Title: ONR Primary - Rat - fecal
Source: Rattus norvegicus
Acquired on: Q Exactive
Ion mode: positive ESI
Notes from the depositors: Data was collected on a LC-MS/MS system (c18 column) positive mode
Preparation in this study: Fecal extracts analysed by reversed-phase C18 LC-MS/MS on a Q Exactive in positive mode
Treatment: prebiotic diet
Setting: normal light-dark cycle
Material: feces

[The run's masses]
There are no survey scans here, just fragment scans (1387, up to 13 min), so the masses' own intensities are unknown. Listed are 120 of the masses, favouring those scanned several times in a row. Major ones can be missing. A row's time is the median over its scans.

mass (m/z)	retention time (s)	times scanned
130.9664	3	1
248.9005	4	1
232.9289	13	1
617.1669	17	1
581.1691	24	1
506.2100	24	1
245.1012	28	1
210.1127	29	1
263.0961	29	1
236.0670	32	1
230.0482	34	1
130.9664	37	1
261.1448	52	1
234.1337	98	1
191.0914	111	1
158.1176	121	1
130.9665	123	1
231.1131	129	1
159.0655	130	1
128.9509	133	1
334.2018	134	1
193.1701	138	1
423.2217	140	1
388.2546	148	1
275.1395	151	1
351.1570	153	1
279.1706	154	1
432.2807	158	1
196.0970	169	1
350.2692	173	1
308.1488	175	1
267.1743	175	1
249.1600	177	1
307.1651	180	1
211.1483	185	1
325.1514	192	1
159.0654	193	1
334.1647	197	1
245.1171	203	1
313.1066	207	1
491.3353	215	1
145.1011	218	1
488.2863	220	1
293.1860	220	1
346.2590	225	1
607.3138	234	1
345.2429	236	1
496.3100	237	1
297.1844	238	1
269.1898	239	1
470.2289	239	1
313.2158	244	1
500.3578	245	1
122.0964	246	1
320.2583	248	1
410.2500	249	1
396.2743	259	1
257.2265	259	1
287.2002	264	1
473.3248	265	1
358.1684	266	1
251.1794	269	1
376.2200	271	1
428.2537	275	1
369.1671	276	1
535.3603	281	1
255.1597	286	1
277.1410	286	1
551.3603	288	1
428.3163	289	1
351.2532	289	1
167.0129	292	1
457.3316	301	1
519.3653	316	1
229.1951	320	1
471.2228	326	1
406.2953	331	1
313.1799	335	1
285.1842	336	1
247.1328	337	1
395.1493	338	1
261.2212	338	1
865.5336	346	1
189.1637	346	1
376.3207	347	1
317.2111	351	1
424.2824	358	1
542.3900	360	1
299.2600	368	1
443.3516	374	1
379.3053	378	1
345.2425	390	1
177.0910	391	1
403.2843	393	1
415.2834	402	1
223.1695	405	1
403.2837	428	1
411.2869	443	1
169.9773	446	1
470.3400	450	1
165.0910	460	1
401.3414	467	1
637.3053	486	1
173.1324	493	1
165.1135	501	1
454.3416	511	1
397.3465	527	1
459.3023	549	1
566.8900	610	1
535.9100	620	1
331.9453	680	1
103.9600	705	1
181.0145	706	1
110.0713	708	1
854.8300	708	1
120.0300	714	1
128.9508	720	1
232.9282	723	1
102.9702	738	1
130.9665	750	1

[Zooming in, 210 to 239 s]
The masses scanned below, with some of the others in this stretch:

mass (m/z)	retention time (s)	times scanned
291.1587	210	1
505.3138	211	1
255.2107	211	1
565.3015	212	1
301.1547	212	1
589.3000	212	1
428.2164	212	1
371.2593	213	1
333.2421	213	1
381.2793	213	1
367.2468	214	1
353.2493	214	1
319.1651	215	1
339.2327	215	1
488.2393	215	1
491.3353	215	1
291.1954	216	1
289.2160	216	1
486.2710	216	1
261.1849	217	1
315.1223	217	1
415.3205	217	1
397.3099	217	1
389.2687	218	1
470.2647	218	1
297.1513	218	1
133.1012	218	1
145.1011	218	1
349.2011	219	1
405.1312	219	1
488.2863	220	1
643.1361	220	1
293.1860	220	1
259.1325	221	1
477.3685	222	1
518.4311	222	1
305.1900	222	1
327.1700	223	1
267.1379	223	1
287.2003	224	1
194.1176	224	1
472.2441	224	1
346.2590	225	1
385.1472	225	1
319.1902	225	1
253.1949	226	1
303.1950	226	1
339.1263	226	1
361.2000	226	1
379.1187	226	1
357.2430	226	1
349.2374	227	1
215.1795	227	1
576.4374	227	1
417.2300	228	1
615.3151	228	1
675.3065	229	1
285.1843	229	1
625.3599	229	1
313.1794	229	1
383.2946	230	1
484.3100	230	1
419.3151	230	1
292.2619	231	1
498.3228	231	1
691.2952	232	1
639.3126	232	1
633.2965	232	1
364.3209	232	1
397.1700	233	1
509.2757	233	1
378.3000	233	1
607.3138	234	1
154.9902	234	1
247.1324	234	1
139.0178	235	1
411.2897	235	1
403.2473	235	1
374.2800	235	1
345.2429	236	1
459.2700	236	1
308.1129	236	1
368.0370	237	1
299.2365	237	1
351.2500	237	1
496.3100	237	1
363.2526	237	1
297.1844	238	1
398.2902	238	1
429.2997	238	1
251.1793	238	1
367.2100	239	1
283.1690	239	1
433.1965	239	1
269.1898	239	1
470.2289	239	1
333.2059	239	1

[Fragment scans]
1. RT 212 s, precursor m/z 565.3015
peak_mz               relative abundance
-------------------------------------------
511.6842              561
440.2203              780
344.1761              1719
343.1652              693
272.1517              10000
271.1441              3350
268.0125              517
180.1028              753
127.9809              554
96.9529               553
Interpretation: Ion formula probably C31H41N4O6+. (p = 0.58).
Peaks: 344.1761 C22H22N3O+ | 343.1652 C19H23N2O4+ | 272.1517 C16H20N2O2+• | 271.1441 C16H19N2O2+ | 180.1028 C10H14NO2+

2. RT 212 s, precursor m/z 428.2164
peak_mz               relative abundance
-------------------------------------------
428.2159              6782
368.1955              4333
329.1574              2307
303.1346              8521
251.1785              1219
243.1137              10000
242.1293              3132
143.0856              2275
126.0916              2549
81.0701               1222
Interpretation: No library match. No formula scored well. Neutral losses: C2H4O2 to 368.1955. Fragments with one fitting formula: 143.0856 C11H11+, 126.0916 C7H12NO+, 81.0701 C6H9+.

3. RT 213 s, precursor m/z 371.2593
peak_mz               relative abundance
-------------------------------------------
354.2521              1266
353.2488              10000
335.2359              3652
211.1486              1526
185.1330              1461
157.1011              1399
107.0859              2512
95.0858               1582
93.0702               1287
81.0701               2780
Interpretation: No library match. No formula scored well. Neutral losses: H2O to 353.2488. Fragments with one fitting formula: 157.1011 C12H13+, 107.0859 C8H11+, 95.0858 C7H11+, 93.0702 C7H9+, 81.0701 C6H9+.

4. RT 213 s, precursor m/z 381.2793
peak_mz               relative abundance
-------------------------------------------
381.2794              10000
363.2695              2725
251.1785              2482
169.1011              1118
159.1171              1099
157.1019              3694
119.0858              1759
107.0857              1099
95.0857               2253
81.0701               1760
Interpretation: The ion is C26H37O2+. (p = 0.99).
Peaks: 381.2794 C26H37O2+ precursor | 363.2695 C26H35O+ loss of H2O | 169.1011 C13H13+ | 159.1171 C12H15+ | 157.1019 C12H13+ | 119.0858 C9H11+ | 107.0857 C8H11+ | 95.0857 C7H11+ | 81.0701 C6H9+

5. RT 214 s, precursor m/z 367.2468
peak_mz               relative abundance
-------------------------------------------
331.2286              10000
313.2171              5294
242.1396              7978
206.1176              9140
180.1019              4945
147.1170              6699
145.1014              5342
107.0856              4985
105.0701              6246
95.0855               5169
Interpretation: Ion formula probably C21H35O5+. (p = 0.77).
Structure candidates for C21H34O5 [M+H]+, most likely first: Cortolone, CC12CCC(O)CC1CCC1C2C(=O)CC2(C)C1CCC2(O)C(O)CO 10% | CC12CCC(O)CC1CCC1C2C(O)CC2(C)C1CCC2(O)C(=O)CO 4% | other 86%
Peaks: 331.2286 C21H31O3+ loss of 2 H2O | 313.2171 C21H29O2+ loss of 3 H2O | 147.1170 C11H15+ | 145.1014 C11H13+ | 107.0856 C8H11+ | 105.0701 C8H9+ | 95.0855 C7H11+

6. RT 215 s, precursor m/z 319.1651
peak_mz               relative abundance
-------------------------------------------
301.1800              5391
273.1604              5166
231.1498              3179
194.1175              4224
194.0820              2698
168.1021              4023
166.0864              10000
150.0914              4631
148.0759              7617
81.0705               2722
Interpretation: C17H23N2O4+; most likely C17H22N2O4 as [M+H]+. No structure assigned. (p = 0.87).
Peaks: 273.1604 C16H21N2O2+ loss of CH2O2 | 231.1498 C14H19N2O+ loss of C3H4O3 | 194.1175 C11H16NO2+ loss of C6H7NO2 | 194.0820 C10H12NO3+ loss of C7H11NO | 168.1021 C9H14NO2+ loss of C8H9NO2 | 166.0864 C9H12NO2+ loss of C8H11NO2 | 150.0914 C9H12NO+ loss of C8H11NO3 | 148.0759 C9H10NO+ loss of C8H13NO3 | 81.0705 C6H9+

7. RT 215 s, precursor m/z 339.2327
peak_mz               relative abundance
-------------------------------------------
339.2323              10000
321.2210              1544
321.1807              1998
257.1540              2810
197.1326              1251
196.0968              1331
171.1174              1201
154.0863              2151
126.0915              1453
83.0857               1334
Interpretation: Probably not a sample metabolite as such: calcium adduct ion, CaC17H35N2O2+. (p = 0.52)

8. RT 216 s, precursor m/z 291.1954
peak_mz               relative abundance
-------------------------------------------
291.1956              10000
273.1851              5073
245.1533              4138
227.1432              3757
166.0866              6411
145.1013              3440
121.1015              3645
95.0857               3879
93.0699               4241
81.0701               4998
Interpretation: The ion is C18H27O3+. (p = 1.00).
Peaks: 291.1956 C18H27O3+ precursor | 273.1851 C18H25O2+ loss of H2O | 245.1533 C16H21O2+ loss of C2H6O | 227.1432 C16H19O+ | 145.1013 C11H13+ loss of C7H14O3 | 121.1015 C9H13+ loss of C9H14O3 | 95.0857 C7H11+ loss of C11H16O3 | 93.0699 C7H9+ loss of C11H18O3 | 81.0701 C6H9+

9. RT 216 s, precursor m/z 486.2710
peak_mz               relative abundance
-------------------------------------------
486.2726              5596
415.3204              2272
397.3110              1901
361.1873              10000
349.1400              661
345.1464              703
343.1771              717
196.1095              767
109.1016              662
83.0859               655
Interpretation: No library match. No formula scored well. Fragments with one fitting formula: 109.1016 C8H13+, 83.0859 C6H11+.

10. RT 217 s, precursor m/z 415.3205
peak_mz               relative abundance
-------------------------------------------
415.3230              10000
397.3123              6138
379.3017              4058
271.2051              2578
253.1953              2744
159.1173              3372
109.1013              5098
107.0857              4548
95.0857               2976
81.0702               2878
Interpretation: Level 3: related to the [M+H]+ ion of Hecogenin, CC1CCC2(OC1)OC1CC3C4CCC5CC(O)CCC5(C)C4CC(=O)C3(C)C1C2C, with -O (-15.9949 Da). Ion C27H43O3+, neutral C27H42O3. The scaffold is a hypothesis.
Peaks: 415.3230 C27H43O3+ precursor | 397.3123 C27H41O2+ loss of H2O | 379.3017 C27H39O+ loss of 2 H2O | 271.2051 C19H27O+ loss of C8H16O2 | 253.1953 C19H25+ loss of C8H18O3 | 159.1173 C12H15+ | 109.1013 C8H13+ | 107.0857 C8H11+ | 95.0857 C7H11+ | 81.0702 C6H9+

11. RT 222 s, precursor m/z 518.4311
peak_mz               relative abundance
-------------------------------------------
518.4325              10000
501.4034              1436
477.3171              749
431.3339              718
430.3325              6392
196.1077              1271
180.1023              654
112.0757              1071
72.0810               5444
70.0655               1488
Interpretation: C31H56N3O3+; most likely C31H55N3O3 as [M+H]+. No structure assigned. (p = 0.94). Class: Steroids and steroid derivatives.
Peaks: 518.4325 C31H56N3O3+ precursor | 430.3325 C27H44NO3+ loss of C4H12N2 | 196.1077 C9H14N3O2+ | 180.1023 C10H14NO2+ | 112.0757 C6H10NO+ | 72.0810 C4H10N+ | 70.0655 C4H8N+

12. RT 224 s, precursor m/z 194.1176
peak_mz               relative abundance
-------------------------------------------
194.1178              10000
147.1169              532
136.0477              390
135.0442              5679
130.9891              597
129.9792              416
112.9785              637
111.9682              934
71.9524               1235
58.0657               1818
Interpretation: C11H16NO2+; most likely C11H16NO2 as [M]+. No structure assigned. (p = 0.80).
Structure candidates for C11H16NO2 [M]+, most likely first: (4-carboxyphenyl)methyl-trimethylazanium, C[N+](C)(C)Cc1ccc(C(=O)O)cc1 48% | (3-carboxyphenyl)methyl-trimethylazanium, C[N+](C)(C)Cc1cccc(C(=O)O)c1 3% | other 49%
Peaks: 194.1178 C11H16NO2+ precursor | 135.0442 C8H7O2+ loss of C3H9N | 58.0657 C3H8N+ loss of C8H8O2

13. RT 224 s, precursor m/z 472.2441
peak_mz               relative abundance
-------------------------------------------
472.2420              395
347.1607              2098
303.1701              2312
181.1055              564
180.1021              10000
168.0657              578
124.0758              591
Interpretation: The ion is C25H34N3O6+. A better scan would help confirm this. (p = 0.92).
Peaks: 472.2420 C25H34N3O6+ precursor | 347.1607 C18H23N2O5+ loss of C7H11NO | 303.1701 C17H23N2O3+ loss of C8H11NO3 | 180.1021 C10H14NO2+ | 168.0657 C8H10NO3+ | 124.0758 C7H10NO+

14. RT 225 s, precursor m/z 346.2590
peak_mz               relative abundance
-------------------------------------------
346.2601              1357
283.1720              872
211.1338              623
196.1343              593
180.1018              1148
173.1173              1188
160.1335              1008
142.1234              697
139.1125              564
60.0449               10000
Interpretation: Ion formula probably C18H36NO5+. A better scan would help confirm this. (p = 0.65).
Peaks: 346.2601 C18H36NO5+ precursor | 180.1018 C10H14NO2+ | 173.1173 C9H17O3+ loss of C9H19NO2 | 160.1335 C8H18NO2+ loss of C10H18O3 | 142.1234 C8H16NO+ | 139.1125 C9H15O+ | 60.0449 C2H6NO+

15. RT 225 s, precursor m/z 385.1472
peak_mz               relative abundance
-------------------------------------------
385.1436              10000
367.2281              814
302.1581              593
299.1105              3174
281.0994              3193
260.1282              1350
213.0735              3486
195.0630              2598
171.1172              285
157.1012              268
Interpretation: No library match. No formula scored well. Fragments with one fitting formula: 171.1172 C13H15+, 157.1012 C12H13+.

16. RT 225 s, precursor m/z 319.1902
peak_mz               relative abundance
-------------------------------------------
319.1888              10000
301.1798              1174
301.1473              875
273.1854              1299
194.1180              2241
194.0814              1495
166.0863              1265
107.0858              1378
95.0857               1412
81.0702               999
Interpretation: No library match. No formula scored well. Neutral losses: H2O to 301.1798, CH2O2 to 273.1854. Fragments with one fitting formula: 107.0858 C8H11+, 95.0857 C7H11+, 81.0702 C6H9+.

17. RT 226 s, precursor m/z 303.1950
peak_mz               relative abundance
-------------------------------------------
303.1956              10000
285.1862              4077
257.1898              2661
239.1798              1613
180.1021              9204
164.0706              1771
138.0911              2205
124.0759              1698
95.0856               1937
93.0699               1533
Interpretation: The ion is C19H27O3+. A better scan would help confirm this. (p = 0.95).
Peaks: 303.1956 C19H27O3+ precursor | 285.1862 C19H25O2+ loss of H2O | 257.1898 C18H25O+ loss of CH2O2 | 239.1798 C18H23+ loss of CH2O2 + H2O | 95.0856 C7H11+ | 93.0699 C7H9+

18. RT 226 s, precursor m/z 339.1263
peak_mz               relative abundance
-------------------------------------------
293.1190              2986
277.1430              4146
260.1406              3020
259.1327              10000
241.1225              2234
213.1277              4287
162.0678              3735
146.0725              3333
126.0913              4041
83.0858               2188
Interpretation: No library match. No formula scored well. Fragments with one fitting formula: 126.0913 C7H12NO+, 83.0858 C6H11+.

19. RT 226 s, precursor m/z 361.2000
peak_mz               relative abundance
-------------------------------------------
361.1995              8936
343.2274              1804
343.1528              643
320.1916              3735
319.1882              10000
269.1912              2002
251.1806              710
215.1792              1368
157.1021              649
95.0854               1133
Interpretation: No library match. No formula scored well. Fragments with one fitting formula: 157.1021 C12H13+, 95.0854 C7H11+.

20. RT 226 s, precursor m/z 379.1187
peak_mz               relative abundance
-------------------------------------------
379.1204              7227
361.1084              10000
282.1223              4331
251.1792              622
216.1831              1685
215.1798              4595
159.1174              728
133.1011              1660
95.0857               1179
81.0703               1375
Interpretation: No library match. Tentative formulas, best first: C17H24NaO6S+ 0.79. If right, neutral C17H24O6S, [M+Na]+. If C17H24NaO6S+: fragment formulas: 361.1084 C17H22NaO5S+, 215.1798 C16H23+, 159.1174 C12H15+, 133.1011 C10H13+, 95.0857 C7H11+, 81.0703 C6H9+. Neutral losses: H2O to 361.1084.

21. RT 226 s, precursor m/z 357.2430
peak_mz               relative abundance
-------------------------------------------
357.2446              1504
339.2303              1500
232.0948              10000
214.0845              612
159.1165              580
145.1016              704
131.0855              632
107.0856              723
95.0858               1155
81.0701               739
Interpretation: Ion formula probably C23H33O3+.

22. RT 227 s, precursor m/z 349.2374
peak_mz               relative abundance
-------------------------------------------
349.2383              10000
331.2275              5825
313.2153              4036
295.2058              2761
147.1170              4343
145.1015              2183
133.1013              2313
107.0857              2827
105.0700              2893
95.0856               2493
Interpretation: Tentatively Alfadolone, CC12CC(=O)C3C(CCC4CC(O)CCC43C)C1CCC2C(=O)CO or a related isomer (C21H32O4, [M+H]+). (p = 0.68).
Structure candidates for C21H32O4 [M+H]+, most likely first: Alfadolone, CC12CC(=O)C3C(CCC4CC(O)CCC43C)C1CCC2C(=O)CO 47% | CC(=O)C1(O)CCC2C3CCC4CC(O)CCC4(C)C3C(=O)CC21C 20% | CC(=O)C1CCC2C3CCC4CC(O)C(O)CC4(C)C3C(=O)CC12C 7% | other 26%
Peaks: 349.2383 C21H33O4+ precursor | 331.2275 C21H31O3+ loss of H2O | 313.2153 C21H29O2+ loss of 2 H2O | 295.2058 C21H27O+ loss of 3 H2O | 147.1170 C11H15+ | 145.1015 C11H13+ | 133.1013 C10H13+ | 107.0857 C8H11+ | 105.0700 C8H9+ | 95.0856 C7H11+

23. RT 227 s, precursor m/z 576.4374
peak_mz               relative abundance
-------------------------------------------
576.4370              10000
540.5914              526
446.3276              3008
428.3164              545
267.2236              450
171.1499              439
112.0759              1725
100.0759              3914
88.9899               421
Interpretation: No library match. Tentative formulas, best first: C33H58N3O5+ 0.43. Fragments with one fitting formula: 171.1499 C9H19N2O+, 112.0759 C6H10NO+, 100.0759 C5H10NO+.

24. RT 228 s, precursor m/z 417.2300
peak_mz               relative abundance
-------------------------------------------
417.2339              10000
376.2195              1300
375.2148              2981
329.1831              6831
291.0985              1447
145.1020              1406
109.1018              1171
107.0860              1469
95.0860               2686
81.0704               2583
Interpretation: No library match. No formula scored well. Fragments with one fitting formula: 145.1020 C11H13+, 109.1018 C8H13+, 107.0860 C8H11+, 95.0860 C7H11+, 81.0704 C6H9+.

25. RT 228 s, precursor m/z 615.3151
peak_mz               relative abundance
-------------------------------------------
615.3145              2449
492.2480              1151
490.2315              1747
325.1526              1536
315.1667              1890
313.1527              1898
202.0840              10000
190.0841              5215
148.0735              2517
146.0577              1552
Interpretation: Tentatively Urobilinogen, CCC1=C(C)C(Cc2[nH]c(Cc3[nH]c(CC4NC(=O)C(C)=C4CC)c(C)c3CCC(=O)O)c(CCC(=O)O)c2C)NC1=O (C33H44N4O6, [M+Na]+). (p = 0.61). Class: Tetrapyrroles and derivatives.
Structure candidates for C33H44N4O6 [M+Na]+, most likely first: Urobilinogen, CCC1=C(C)C(Cc2[nH]c(Cc3[nH]c(CC4NC(=O)C(C)=C4CC)c(C)c3CCC(=O)O)c(CCC(=O)O)c2C)NC1=O 61% | CCC1=C(C)C(Cc2[nH]c(Cc3[nH]c(CC4NC(=O)C(CC)=C4C)c(C)c3CCC(=O)O)c(CCC(=O)O)c2C)NC1=O 4% | other 35%
Peaks: 615.3145 C33H44N4NaO6+ precursor | 490.2315 C26H33N3NaO5+ loss of C7H11NO | 325.1526 C17H22N2NaO3+ | 315.1667 C13H23N4O5+ | 313.1527 C16H22N2NaO3+ | 202.0840 C10H13NNaO2+ | 190.0841 C9H13NNaO2+ | 148.0735 C7H11NNaO+ | 146.0577 C7H9NNaO+

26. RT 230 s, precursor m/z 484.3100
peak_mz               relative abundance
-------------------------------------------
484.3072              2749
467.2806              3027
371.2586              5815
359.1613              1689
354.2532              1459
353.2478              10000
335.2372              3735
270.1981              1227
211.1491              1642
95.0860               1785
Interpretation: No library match. No formula scored well. Fragments with one fitting formula: 95.0860 C7H11+.

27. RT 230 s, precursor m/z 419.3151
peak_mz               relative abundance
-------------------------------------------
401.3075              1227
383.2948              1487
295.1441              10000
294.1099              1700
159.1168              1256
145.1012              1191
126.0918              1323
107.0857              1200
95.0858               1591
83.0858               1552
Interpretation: The ion is C26H43O4+.

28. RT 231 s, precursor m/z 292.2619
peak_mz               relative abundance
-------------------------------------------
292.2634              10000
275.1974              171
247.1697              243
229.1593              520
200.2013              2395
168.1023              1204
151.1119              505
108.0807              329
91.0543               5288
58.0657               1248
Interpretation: C19H34NO+; most likely C19H34NO as [M]+. No structure assigned. (p = 0.84).
Structure candidates for C19H34NO [M]+, most likely first: C[N+](C)(CCCCCCCCCCO)Cc1ccccc1 (in silico) 17% | other 83%
Peaks: 292.2634 C19H34NO+ precursor | 200.2013 C12H26NO+ loss of C7H8 | 151.1119 C10H15O+ loss of C9H19N | 108.0807 C7H10N+ loss of C12H24O | 91.0543 C7H7+ | 58.0657 C3H8N+

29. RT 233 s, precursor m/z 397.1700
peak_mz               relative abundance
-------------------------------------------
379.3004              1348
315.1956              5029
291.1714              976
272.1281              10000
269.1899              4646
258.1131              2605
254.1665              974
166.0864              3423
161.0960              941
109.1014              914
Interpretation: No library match. No formula scored well. Fragments with one fitting formula: 109.1014 C8H13+.

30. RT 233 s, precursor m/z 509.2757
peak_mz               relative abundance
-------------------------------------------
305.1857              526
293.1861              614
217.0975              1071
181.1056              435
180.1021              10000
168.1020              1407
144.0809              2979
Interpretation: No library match. Tentative formulas, best first: C28H37N4O5+ 0.25. Fragments with one fitting formula: 144.0809 C10H10N+.

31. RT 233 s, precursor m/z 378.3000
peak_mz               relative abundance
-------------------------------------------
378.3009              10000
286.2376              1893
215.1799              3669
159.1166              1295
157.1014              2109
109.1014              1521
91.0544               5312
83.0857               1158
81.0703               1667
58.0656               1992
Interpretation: The ion is C23H40NO3+. A better scan would help confirm this. (p = 0.96).
Peaks: 378.3009 C23H40NO3+ precursor | 286.2376 C16H32NO3+ loss of C7H8 | 215.1799 C16H23+ loss of C7H17NO3 | 159.1166 C12H15+ | 157.1014 C12H13+ | 109.1014 C8H13+ | 91.0544 C7H7+ | 83.0857 C6H11+ | 81.0703 C6H9+ | 58.0656 C3H8N+

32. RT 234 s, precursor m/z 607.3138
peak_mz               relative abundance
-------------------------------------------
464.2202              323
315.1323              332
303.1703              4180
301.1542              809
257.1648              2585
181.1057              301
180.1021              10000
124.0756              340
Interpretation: C33H43N4O7+; most likely C33H42N4O7 as [M+H]+. No structure assigned. (p = 0.71).
Peaks: 303.1703 C17H23N2O3+ | 301.1542 C17H21N2O3+ | 257.1648 C16H21N2O+ | 180.1021 C10H14NO2+

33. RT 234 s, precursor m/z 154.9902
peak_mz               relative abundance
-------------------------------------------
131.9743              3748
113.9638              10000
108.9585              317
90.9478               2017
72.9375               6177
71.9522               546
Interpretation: Likely inorganic or metal-containing ion. (p = 0.80)

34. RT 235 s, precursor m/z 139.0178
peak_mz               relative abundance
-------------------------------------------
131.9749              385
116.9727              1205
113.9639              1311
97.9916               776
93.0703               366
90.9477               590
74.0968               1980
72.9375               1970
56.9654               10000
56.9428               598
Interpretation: Likely inorganic or metal-containing ion. (p = 0.80)

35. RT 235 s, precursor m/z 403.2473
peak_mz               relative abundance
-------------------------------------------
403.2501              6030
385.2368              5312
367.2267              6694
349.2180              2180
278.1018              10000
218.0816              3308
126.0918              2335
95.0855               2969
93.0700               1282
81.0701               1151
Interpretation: C24H35O5+; most likely C24H34O5 as [M+H]+. No structure assigned. (p = 0.81).
Peaks: 403.2501 C24H35O5+ precursor | 385.2368 C24H33O4+ loss of H2O | 367.2267 C24H31O3+ loss of 2 H2O | 349.2180 C24H29O2+ loss of 3 H2O | 95.0855 C7H11+ | 93.0700 C7H9+ | 81.0701 C6H9+

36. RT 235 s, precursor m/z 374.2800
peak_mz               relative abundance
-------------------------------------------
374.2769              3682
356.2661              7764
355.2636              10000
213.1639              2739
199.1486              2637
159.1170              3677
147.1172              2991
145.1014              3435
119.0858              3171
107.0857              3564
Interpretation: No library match. No formula scored well. Fragments with one fitting formula: 159.1170 C12H15+, 147.1172 C11H15+, 145.1014 C11H13+, 119.0858 C9H11+, 107.0857 C8H11+.

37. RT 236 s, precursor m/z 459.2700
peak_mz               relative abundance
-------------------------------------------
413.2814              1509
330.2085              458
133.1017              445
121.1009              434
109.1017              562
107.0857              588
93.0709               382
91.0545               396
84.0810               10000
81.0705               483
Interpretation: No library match. No formula scored well. Fragments with one fitting formula: 109.1017 C8H13+, 107.0857 C8H11+, 84.0810 C5H10N+.

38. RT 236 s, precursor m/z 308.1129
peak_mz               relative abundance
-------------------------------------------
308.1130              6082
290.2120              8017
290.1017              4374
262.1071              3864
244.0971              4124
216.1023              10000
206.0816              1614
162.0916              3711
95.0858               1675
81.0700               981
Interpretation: C15H18NO6+; most likely C15H17NO6 as [M+H]+. No structure assigned. (p = 0.81).
Peaks: 308.1130 C15H18NO6+ precursor | 290.1017 C15H16NO5+ loss of H2O | 262.1071 C14H16NO4+ loss of CH2O2 | 244.0971 C14H14NO3+ loss of CH2O2 + H2O | 216.1023 C13H14NO2+ loss of C2H4O4 | 206.0816 C11H12NO3+ loss of C4H6O3 | 162.0916 C10H12NO+ loss of C5H6O5 | 95.0858 C7H11+ | 81.0700 C6H9+

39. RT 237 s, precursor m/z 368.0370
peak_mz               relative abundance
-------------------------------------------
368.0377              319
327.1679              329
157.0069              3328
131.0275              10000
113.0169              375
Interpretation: [M+H]+ of C14H13N3O5S2, probably 5'-hydroxymethyl-5'-desmethylmeloxicam, CN1C(C(=O)Nc2ncc(CO)s2)=C(O)c2ccccc2S1(=O)=O. (p = 0.70). Class: Benzothiazines.
Structure candidates for C14H13N3O5S2 [M+H]+, most likely first: 5'-hydroxymethyl-5'-desmethylmeloxicam, CN1C(C(=O)Nc2ncc(CO)s2)=C(O)c2ccccc2S1(=O)=O 70% | Cc1cnc(N(O)C(=O)C2=C(O)c3ccccc3S(=O)(=O)N2C)s1 4% | other 26%
Peaks: 368.0377 C14H14N3O5S2+ precursor | 157.0069 C5H5N2O2S+ | 131.0275 C4H7N2OS+

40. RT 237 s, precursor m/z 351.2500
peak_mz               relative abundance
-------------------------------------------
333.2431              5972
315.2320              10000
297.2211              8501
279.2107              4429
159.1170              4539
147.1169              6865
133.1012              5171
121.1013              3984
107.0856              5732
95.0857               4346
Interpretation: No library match. No formula scored well. Fragments with one fitting formula: 147.1169 C11H15+, 133.1012 C10H13+, 121.1013 C9H13+, 107.0856 C8H11+, 95.0857 C7H11+.

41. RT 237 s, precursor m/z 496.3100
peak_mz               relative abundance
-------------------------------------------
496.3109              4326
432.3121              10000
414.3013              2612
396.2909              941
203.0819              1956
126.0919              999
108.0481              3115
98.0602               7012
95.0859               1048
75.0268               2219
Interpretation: C27H46NO5S+; most likely C27H45NO5S as [M+H]+. No structure assigned. (p = 0.90). Class: Steroids and steroid derivatives.
Structure candidates for C27H45NO5S [M+H]+, most likely first: CC(CCC(=O)NCCS(C)=O)C1CCC2C3C(O)CC4CC(O)CCC4(C)C3CC(=O)C12C (in silico) 14% | other 86%
Peaks: 496.3109 C27H46NO5S+ precursor | 432.3121 C26H42NO4+ loss of CH4OS | 414.3013 C26H40NO3+ | 396.2909 C26H38NO2+ | 126.0919 C7H12NO+ | 108.0481 C3H10NOS+ | 98.0602 C5H8NO+ | 95.0859 C7H11+ | 75.0268 C3H7S+

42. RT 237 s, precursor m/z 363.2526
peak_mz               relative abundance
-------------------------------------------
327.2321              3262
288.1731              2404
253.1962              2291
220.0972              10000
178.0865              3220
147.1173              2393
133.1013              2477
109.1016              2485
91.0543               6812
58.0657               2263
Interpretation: C22H35O4+; most likely C22H34O4 as [M+H]+. No structure assigned. (p = 0.78). Class: Steroids and steroid derivatives.
Peaks: 327.2321 C22H31O2+ loss of 2 H2O | 288.1731 C18H24O3+• | 253.1962 C19H25+ | 147.1173 C11H15+ | 133.1013 C10H13+ | 109.1016 C8H13+ | 91.0543 C7H7+

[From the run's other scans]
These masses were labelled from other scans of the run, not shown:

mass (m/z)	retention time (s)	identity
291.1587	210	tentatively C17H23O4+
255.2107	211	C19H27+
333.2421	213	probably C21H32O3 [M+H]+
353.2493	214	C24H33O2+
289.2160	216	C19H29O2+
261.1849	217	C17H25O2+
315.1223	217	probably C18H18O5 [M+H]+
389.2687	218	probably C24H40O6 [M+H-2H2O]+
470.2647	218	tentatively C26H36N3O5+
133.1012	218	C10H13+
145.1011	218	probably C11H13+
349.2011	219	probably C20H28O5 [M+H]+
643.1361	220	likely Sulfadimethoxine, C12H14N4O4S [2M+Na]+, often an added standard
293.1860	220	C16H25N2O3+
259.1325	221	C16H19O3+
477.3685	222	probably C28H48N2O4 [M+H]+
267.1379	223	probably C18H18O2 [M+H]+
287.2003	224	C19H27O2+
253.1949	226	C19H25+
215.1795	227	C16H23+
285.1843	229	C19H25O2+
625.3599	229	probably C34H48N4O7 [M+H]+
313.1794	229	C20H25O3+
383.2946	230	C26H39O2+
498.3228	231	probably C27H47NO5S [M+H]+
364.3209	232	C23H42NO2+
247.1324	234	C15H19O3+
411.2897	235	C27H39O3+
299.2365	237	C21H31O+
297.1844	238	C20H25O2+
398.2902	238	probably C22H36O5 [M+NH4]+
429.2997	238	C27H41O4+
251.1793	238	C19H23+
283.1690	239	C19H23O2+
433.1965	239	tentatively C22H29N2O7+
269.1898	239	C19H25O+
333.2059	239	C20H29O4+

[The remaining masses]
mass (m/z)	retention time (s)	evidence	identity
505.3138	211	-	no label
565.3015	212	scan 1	tentatively C31H41N4O6+
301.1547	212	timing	probably [M+H-H2O]+ of the molecule that gives 319.1651 (C17H22N2O4)
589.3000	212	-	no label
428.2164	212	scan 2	no label
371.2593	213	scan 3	no label
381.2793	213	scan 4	C26H37O2+
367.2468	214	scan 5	tentatively C21H35O5+
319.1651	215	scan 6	probably C17H22N2O4 [M+H]+
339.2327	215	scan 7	probably a calcium adduct ion
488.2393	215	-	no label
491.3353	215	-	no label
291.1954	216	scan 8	C18H27O3+
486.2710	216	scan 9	no label
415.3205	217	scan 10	probably C27H42O3 [M+H]+
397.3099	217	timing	probably [M+H-H2O]+ of the molecule that gives 415.3205 (C27H42O3)
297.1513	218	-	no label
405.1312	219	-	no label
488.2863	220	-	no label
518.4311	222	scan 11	probably C31H55N3O3 [M+H]+
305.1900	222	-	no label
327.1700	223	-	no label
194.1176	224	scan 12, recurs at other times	probably C11H16NO2 [M]+ (perhaps background, or a peak's tail)
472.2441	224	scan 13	probably C25H34N3O6+
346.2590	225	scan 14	tentatively C18H36NO5+
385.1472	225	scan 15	no label
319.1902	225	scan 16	no label
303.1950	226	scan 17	probably C19H27O3+
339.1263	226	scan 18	no label
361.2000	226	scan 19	no label
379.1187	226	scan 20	no label
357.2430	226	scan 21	tentatively C23H33O3+
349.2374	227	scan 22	tentatively Alfadolone or an isomer, C21H32O4 [M+H]+
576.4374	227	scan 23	no label
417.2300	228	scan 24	no label
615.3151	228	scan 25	tentatively Urobilinogen, C33H44N4O6 [M+Na]+
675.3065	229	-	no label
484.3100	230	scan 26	no label
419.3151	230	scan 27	probably C26H43O4+
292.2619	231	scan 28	probably C19H34NO [M]+
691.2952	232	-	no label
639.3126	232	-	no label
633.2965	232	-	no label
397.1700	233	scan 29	no label
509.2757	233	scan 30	no label
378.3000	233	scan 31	probably C23H40NO3+
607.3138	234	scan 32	probably C33H42N4O7 [M+H]+
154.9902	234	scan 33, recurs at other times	probably an inorganic or metal-containing ion (perhaps background, or a peak's tail)
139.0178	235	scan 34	probably an inorganic or metal-containing ion
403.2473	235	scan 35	probably C24H34O5 [M+H]+
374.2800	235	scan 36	no label
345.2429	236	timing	probably [M+H-H2O]+ of the molecule that gives 363.2526 (C22H34O4)
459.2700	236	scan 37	no label
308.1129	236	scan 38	probably C15H17NO6 [M+H]+
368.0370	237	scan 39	likely 5'-hydroxymethyl-5'-desmethylmeloxicam, C14H13N3O5S2 [M+H]+
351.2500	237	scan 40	no label
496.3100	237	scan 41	probably C27H45NO5S [M+H]+
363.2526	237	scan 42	probably C22H34O4 [M+H]+
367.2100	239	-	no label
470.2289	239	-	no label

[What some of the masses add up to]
- At 215 s, 2 masses probably come from one molecule, C17H22N2O4: 319.1651 [M+H]+ and 301.1547 [M+H-H2O]+.
- At 217 s, 2 masses probably come from one molecule, C27H42O3: 415.3205 [M+H]+ and 397.3099 [M+H-H2O]+.
- At 237 s, 2 masses probably come from one molecule, C22H34O4: 363.2526 [M+H]+ and 345.2429 [M+H-H2O]+.